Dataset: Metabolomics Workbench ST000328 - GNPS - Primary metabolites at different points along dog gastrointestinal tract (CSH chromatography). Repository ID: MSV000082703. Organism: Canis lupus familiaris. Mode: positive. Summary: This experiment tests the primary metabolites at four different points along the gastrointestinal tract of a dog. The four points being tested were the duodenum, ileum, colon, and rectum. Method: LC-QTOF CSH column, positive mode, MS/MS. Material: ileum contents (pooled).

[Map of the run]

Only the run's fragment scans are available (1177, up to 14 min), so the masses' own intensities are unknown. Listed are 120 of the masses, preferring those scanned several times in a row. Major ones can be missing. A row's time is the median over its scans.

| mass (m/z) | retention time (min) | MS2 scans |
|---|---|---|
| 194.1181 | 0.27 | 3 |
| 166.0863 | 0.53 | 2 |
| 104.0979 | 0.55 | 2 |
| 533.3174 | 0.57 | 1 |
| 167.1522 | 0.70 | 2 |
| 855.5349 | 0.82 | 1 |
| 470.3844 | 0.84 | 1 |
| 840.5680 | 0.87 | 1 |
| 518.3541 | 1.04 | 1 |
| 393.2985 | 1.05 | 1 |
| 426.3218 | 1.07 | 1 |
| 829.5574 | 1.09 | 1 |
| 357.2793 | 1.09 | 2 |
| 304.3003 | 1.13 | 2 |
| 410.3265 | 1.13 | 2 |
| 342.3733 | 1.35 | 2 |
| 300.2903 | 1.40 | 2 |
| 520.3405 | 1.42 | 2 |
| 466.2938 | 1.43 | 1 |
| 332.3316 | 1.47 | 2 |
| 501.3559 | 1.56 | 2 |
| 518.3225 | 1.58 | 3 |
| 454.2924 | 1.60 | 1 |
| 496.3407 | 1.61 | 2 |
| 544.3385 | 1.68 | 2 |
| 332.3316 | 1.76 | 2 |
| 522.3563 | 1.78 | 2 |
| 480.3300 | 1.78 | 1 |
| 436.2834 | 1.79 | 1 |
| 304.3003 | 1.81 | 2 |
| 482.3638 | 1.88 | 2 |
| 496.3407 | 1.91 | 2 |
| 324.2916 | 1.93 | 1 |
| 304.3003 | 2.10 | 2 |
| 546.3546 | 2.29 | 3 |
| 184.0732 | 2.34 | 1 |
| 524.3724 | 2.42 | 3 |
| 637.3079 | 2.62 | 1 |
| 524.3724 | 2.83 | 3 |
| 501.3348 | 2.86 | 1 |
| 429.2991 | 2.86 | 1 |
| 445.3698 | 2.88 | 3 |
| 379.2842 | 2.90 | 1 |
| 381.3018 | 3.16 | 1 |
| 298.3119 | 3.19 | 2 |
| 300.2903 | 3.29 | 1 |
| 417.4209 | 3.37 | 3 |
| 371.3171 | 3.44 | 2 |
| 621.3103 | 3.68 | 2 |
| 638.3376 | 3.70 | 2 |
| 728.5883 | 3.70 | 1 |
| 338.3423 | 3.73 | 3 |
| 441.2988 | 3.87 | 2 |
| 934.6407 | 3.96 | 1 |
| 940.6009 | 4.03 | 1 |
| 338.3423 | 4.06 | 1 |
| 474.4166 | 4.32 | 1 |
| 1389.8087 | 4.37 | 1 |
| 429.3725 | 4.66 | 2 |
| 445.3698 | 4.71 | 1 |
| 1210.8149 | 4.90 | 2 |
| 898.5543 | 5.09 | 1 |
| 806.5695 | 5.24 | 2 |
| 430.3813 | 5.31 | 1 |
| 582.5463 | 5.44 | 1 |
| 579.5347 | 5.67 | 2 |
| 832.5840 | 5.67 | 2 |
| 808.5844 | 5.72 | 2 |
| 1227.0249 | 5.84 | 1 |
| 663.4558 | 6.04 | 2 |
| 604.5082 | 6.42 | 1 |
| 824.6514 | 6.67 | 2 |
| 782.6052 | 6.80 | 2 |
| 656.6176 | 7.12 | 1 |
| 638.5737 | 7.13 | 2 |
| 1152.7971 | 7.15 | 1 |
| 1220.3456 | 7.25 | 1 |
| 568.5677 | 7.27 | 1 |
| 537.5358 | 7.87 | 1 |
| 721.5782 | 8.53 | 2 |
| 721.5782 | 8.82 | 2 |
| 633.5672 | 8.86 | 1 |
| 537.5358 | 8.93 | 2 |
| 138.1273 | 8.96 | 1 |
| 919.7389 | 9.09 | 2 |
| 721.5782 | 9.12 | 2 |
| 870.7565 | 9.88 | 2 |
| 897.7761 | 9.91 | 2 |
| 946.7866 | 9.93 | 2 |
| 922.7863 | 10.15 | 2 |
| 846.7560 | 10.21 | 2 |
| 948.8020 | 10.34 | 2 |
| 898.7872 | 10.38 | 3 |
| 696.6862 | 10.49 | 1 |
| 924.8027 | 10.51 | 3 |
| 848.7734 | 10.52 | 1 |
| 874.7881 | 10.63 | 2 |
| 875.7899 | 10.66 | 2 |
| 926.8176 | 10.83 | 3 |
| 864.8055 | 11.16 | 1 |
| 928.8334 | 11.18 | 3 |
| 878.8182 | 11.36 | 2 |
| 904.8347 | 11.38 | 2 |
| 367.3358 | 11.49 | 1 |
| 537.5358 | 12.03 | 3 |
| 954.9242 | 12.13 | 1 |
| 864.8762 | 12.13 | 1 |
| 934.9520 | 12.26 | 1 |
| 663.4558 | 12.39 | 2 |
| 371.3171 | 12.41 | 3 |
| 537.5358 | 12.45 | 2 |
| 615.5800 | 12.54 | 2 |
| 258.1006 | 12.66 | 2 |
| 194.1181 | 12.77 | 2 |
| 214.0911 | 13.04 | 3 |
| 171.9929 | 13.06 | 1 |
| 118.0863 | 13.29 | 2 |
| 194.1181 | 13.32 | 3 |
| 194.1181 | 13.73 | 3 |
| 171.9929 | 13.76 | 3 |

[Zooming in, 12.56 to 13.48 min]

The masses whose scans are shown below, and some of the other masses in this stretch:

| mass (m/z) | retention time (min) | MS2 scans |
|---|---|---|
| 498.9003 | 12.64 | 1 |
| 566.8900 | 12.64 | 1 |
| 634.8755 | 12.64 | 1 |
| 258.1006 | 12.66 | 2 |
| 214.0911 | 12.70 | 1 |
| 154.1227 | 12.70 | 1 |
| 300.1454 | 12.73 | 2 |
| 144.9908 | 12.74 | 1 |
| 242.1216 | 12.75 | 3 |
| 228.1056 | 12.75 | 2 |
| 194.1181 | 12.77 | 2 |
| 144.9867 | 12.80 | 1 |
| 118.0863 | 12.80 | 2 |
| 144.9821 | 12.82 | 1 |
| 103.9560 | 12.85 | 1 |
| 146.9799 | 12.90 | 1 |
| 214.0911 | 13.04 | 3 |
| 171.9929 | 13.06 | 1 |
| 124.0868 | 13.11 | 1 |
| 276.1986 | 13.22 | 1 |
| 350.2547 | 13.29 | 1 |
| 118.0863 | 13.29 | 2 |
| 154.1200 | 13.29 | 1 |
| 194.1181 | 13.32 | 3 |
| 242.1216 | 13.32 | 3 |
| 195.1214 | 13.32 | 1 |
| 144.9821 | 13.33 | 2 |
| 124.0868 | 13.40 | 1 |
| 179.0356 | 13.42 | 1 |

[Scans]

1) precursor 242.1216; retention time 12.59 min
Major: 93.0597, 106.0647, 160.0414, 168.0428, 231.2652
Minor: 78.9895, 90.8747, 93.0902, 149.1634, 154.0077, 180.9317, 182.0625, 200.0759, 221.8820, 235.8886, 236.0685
Likely formula C12H19NO2S ([M+H]+, ion C12H20NO2S+).
Fragment ions: 106.0647: C7H8N+ | 160.0414: C6H10NO2S+ | 182.0625: C9H12NOS+

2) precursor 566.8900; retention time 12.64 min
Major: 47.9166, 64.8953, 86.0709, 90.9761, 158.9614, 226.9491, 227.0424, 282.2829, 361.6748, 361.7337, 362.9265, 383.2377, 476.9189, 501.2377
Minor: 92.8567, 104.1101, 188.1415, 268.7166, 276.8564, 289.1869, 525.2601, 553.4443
Likely salt cluster ion.

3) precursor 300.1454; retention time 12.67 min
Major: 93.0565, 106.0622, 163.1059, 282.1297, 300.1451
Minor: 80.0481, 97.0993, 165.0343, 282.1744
Candidate ion formulas, none certain: C14H22NO6+, score 0.19. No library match.

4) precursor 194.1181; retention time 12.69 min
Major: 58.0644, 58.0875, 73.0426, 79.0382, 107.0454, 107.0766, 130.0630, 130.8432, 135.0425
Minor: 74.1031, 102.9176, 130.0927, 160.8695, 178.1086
Ion formula C11H16NO2+; adduct and structure open. This scan alone may not settle the call. Much of the strong signal is not assigned to this ion.

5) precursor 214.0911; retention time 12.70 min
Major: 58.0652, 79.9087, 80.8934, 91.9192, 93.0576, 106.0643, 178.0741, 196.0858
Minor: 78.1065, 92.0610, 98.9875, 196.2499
Fragments with one fitting formula: 58.0652 C3H8N+. No confident formula. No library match.

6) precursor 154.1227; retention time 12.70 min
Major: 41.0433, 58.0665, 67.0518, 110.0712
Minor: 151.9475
Best ion formula, uncertain: C9H16NO+.

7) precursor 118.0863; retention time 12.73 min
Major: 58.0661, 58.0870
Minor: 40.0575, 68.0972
Ion formula C5H12NO2+; adduct and structure open.

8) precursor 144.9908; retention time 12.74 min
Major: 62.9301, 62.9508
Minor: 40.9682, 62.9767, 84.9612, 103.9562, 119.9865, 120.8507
Likely inorganic or metal-containing ion.

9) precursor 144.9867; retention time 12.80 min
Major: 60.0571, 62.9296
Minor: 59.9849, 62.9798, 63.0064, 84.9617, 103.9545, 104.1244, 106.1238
Likely inorganic or metal-containing ion.

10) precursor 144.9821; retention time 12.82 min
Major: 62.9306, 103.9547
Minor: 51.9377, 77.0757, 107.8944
Best ion formula, uncertain: C2H7ClO3P+. Much of the strong signal is not assigned to this ion.

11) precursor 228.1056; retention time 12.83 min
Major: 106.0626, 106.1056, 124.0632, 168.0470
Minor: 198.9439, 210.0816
Best ion formula, uncertain: C11H18NO2S+. This scan alone may not settle the call. Much of the strong signal is not assigned to this ion.

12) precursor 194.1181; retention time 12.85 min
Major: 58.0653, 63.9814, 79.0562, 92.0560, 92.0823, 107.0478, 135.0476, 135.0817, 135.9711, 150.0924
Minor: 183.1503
Likely formula C11H15NO2 ([M+H]+, ion C11H16NO2+). Much of the strong signal is not assigned to this ion.

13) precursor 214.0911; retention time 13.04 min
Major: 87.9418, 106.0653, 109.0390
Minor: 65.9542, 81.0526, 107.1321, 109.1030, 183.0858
Fragments with one fitting formula: 109.0390 C5H5N2O+, 106.0653 C7H8N+. No confident formula. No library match.

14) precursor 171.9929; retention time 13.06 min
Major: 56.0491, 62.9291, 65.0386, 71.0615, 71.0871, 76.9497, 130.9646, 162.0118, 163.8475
No confident formula. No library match.

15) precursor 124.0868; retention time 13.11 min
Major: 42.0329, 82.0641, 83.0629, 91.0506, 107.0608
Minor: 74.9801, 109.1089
Ion formula C6H10N3+; adduct and structure open. This scan alone may not settle the call. Much of the strong signal is not assigned to this ion.

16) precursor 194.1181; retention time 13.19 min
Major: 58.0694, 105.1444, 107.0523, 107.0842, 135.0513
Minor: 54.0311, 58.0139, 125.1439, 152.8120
Best ion formula, uncertain: C11H16NO2+. Much of the strong signal is not assigned to this ion.

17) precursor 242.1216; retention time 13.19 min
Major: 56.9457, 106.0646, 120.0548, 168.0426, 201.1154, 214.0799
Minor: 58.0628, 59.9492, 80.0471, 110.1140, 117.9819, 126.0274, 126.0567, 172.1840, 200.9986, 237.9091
Fragments with one fitting formula: 106.0646 C7H8N+. No confident formula. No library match.

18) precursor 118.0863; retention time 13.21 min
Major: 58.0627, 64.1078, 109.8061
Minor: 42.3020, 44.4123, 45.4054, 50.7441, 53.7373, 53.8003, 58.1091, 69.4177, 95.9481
Ion formula C5H12NO2+; adduct and structure open. This scan alone may not settle the call. Much of the strong signal is not assigned to this ion.

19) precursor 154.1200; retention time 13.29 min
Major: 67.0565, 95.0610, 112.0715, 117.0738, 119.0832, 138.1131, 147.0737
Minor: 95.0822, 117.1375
Neutral losses: H2O + NH3 to 119.0832, C3H6 to 112.0715. No confident formula. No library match.

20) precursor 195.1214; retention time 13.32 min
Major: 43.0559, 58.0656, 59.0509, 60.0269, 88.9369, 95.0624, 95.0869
Best ion formula, uncertain: C11H16NO2+. The selected precursor is its M+1 isotope peak.

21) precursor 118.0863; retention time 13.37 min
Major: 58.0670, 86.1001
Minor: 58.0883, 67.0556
Ion formula C5H12NO2+; adduct and structure open. Much of the strong signal is not assigned to this ion.

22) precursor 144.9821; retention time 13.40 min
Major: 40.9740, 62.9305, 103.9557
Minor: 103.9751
Likely inorganic or metal-containing ion. This scan alone may not settle the call.

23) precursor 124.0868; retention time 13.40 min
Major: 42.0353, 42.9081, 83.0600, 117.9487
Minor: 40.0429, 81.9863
Best ion formula, uncertain: C6H10N3+.

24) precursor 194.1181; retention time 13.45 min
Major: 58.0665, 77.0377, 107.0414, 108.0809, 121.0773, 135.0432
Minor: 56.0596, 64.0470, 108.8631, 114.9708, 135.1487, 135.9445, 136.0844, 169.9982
Likely formula C11H15NO2 ([M+H]+, ion C11H16NO2+).
Structure candidates for C11H15NO2 [M+H]+, most likely first: 3,4-Methylenedioxy-N-methylamphetamine (MDMA), CNC(C)Cc1ccc2c(c1)OCO2, p=0.33 | 1,3-Benzodioxolylbutanamine, CCC(N)Cc1ccc2c(c1)OCO2, p=0.18 | other, p=0.49
Fragment ions: 77.0377: C6H5+ | 108.0809: C7H10N+ | 135.0432: C8H7O2+

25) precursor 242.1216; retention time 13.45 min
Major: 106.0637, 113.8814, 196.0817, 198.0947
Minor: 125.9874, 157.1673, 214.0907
Best ion formula, uncertain: C12H20NO2S+. The call may need more than this one scan.

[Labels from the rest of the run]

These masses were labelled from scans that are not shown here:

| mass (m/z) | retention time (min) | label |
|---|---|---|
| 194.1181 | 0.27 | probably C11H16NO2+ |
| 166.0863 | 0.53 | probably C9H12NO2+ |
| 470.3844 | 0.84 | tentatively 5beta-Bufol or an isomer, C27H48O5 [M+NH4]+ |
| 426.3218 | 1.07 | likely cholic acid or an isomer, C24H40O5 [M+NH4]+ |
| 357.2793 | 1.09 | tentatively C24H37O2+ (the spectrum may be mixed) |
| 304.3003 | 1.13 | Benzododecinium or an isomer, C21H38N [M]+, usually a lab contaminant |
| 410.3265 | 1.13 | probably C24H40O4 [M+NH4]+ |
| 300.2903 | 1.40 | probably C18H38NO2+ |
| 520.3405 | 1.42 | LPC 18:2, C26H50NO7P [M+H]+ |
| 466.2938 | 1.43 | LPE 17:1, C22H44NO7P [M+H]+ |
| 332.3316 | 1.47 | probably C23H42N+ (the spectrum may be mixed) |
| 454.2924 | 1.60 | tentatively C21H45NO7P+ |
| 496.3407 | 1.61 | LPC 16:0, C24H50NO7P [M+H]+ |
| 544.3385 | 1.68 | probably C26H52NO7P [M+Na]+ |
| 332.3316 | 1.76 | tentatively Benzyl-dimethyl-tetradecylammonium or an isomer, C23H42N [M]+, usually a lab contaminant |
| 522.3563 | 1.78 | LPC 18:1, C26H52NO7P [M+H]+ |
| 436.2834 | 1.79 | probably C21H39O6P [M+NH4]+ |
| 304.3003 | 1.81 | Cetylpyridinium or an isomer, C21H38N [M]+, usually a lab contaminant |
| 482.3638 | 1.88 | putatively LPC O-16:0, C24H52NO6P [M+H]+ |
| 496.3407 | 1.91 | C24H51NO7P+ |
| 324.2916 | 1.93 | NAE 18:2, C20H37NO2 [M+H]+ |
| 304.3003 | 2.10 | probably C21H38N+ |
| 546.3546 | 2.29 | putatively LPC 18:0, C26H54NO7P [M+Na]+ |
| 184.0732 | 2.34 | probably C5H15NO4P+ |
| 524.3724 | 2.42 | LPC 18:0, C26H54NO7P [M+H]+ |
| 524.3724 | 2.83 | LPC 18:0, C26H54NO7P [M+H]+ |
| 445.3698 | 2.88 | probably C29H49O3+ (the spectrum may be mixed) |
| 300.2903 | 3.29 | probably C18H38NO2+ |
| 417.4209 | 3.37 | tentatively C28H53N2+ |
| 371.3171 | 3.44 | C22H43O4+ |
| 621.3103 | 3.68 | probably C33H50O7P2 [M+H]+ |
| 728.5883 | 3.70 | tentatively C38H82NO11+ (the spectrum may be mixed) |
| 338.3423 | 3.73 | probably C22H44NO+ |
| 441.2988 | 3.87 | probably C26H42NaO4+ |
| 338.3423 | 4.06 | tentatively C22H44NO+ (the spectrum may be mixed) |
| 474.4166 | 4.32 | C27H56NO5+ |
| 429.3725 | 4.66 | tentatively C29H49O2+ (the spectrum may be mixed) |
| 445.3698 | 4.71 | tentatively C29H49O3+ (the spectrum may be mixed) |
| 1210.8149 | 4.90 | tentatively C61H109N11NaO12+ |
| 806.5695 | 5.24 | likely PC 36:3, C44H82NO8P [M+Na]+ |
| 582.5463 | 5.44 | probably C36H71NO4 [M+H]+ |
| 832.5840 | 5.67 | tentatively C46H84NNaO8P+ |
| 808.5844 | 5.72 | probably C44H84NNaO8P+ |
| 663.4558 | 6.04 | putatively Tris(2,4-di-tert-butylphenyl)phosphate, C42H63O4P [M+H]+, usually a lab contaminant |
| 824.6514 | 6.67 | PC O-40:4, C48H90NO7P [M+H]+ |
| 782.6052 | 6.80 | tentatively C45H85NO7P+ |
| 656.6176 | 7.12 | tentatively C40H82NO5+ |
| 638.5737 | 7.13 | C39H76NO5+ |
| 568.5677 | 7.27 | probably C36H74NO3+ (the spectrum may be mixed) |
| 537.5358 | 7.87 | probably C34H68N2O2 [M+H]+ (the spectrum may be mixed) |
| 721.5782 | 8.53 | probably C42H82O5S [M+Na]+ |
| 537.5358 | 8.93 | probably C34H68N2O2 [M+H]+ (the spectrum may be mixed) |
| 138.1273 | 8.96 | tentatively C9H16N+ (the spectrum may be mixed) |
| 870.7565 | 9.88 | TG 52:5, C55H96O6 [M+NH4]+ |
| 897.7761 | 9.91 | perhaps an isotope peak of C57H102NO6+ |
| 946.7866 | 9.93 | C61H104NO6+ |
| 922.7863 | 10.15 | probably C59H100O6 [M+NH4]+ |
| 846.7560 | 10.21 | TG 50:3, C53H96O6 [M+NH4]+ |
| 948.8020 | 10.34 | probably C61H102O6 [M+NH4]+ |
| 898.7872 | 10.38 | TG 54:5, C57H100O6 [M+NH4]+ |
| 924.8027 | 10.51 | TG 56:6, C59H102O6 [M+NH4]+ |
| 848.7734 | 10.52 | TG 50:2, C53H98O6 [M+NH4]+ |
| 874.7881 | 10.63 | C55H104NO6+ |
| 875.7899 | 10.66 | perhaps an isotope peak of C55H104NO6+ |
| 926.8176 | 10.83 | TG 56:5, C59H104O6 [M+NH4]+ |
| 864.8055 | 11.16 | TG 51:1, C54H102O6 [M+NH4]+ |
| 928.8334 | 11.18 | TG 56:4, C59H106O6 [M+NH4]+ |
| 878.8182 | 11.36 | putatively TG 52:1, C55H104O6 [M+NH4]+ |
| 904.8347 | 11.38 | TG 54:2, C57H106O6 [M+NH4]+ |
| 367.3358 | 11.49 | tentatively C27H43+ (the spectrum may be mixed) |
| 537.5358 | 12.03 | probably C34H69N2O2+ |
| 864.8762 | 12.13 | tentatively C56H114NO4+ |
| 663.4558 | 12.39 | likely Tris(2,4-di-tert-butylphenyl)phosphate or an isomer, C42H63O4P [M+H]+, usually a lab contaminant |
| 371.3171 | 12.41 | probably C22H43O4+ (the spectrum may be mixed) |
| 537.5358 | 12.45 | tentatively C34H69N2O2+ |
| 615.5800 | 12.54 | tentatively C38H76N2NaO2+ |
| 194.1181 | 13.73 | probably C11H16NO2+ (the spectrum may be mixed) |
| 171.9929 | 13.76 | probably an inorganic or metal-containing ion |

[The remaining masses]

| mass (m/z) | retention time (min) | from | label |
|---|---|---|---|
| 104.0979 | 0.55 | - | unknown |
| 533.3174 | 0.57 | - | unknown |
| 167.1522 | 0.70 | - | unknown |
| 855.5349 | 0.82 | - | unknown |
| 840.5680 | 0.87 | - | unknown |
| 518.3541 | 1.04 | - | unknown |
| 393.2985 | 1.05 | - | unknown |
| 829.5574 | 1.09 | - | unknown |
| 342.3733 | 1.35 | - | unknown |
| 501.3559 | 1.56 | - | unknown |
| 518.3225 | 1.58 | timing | probably [M+Na]+ of the molecule that gives 496.3407 (LPC 16:0) |
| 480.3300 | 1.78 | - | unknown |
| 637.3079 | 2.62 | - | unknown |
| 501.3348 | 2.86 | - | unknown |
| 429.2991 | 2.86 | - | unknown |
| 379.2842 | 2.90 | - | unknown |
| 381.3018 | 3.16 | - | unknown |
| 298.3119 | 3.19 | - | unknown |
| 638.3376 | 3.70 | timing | probably [M+NH4]+ of the molecule that gives 621.3103 (C33H50O7P2) |
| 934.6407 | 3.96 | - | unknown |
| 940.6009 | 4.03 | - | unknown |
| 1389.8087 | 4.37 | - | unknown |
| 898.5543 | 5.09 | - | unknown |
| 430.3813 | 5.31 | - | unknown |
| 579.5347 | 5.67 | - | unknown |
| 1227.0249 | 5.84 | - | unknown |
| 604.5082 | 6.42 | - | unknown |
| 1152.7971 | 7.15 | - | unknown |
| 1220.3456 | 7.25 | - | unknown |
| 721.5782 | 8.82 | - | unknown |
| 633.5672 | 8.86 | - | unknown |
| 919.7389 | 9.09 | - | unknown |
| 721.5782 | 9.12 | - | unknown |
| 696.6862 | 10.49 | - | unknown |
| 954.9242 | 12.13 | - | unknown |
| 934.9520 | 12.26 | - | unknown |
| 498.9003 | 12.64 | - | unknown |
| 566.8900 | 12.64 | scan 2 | probably a salt cluster ion |
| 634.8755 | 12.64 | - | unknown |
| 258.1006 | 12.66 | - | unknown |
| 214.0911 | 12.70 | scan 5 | unknown |
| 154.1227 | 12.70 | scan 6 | tentatively C9H16NO+ |
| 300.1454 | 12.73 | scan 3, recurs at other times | unknown (perhaps background, or a peak's tail) |
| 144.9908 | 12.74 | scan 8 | probably an inorganic or metal-containing ion |
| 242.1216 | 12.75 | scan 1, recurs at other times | probably C12H19NO2S [M+H]+ (perhaps background, or a peak's tail) |
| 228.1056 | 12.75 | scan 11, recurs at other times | tentatively C11H18NO2S+ (the spectrum may be mixed) (perhaps background, or a peak's tail) |
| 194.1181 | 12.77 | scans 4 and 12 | probably C11H15NO2 [M+H]+ (the spectrum may be mixed) |
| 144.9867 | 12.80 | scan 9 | probably an inorganic or metal-containing ion |
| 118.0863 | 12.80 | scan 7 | probably C5H12NO2+ |
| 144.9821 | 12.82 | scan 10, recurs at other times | tentatively C2H7ClO3P+ (the spectrum may be mixed) (perhaps background, or a peak's tail) |
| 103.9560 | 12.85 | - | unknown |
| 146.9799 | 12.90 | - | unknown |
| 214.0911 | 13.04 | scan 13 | unknown |
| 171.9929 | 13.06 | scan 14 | unknown |
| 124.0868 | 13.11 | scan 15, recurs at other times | probably C6H10N3+ (the spectrum may be mixed) (perhaps background, or a peak's tail) |
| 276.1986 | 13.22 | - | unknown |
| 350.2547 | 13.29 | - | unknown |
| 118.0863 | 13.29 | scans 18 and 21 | probably C5H12NO2+ (the spectrum may be mixed) |
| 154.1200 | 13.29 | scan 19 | unknown |
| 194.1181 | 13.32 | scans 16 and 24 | probably C11H15NO2 [M+H]+ |
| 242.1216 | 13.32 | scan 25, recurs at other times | tentatively C12H20NO2S+ (perhaps background, or a peak's tail) |
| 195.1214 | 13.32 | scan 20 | perhaps an isotope peak of C11H16NO2+ |
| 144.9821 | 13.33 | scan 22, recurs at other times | probably an inorganic or metal-containing ion (perhaps background, or a peak's tail) |
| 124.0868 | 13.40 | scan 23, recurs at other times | tentatively C6H10N3+ (perhaps background, or a peak's tail) |
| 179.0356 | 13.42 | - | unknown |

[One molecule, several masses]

- At 1.61 min, 2 masses probably come from one molecule, LPC 16:0 (C24H50NO7P): 496.3407 [M+H]+ and 518.3225 [M+Na]+.
- At 3.68 min, 2 masses probably come from one molecule, C33H50O7P2: 621.3103 [M+H]+ and 638.3376 [M+NH4]+.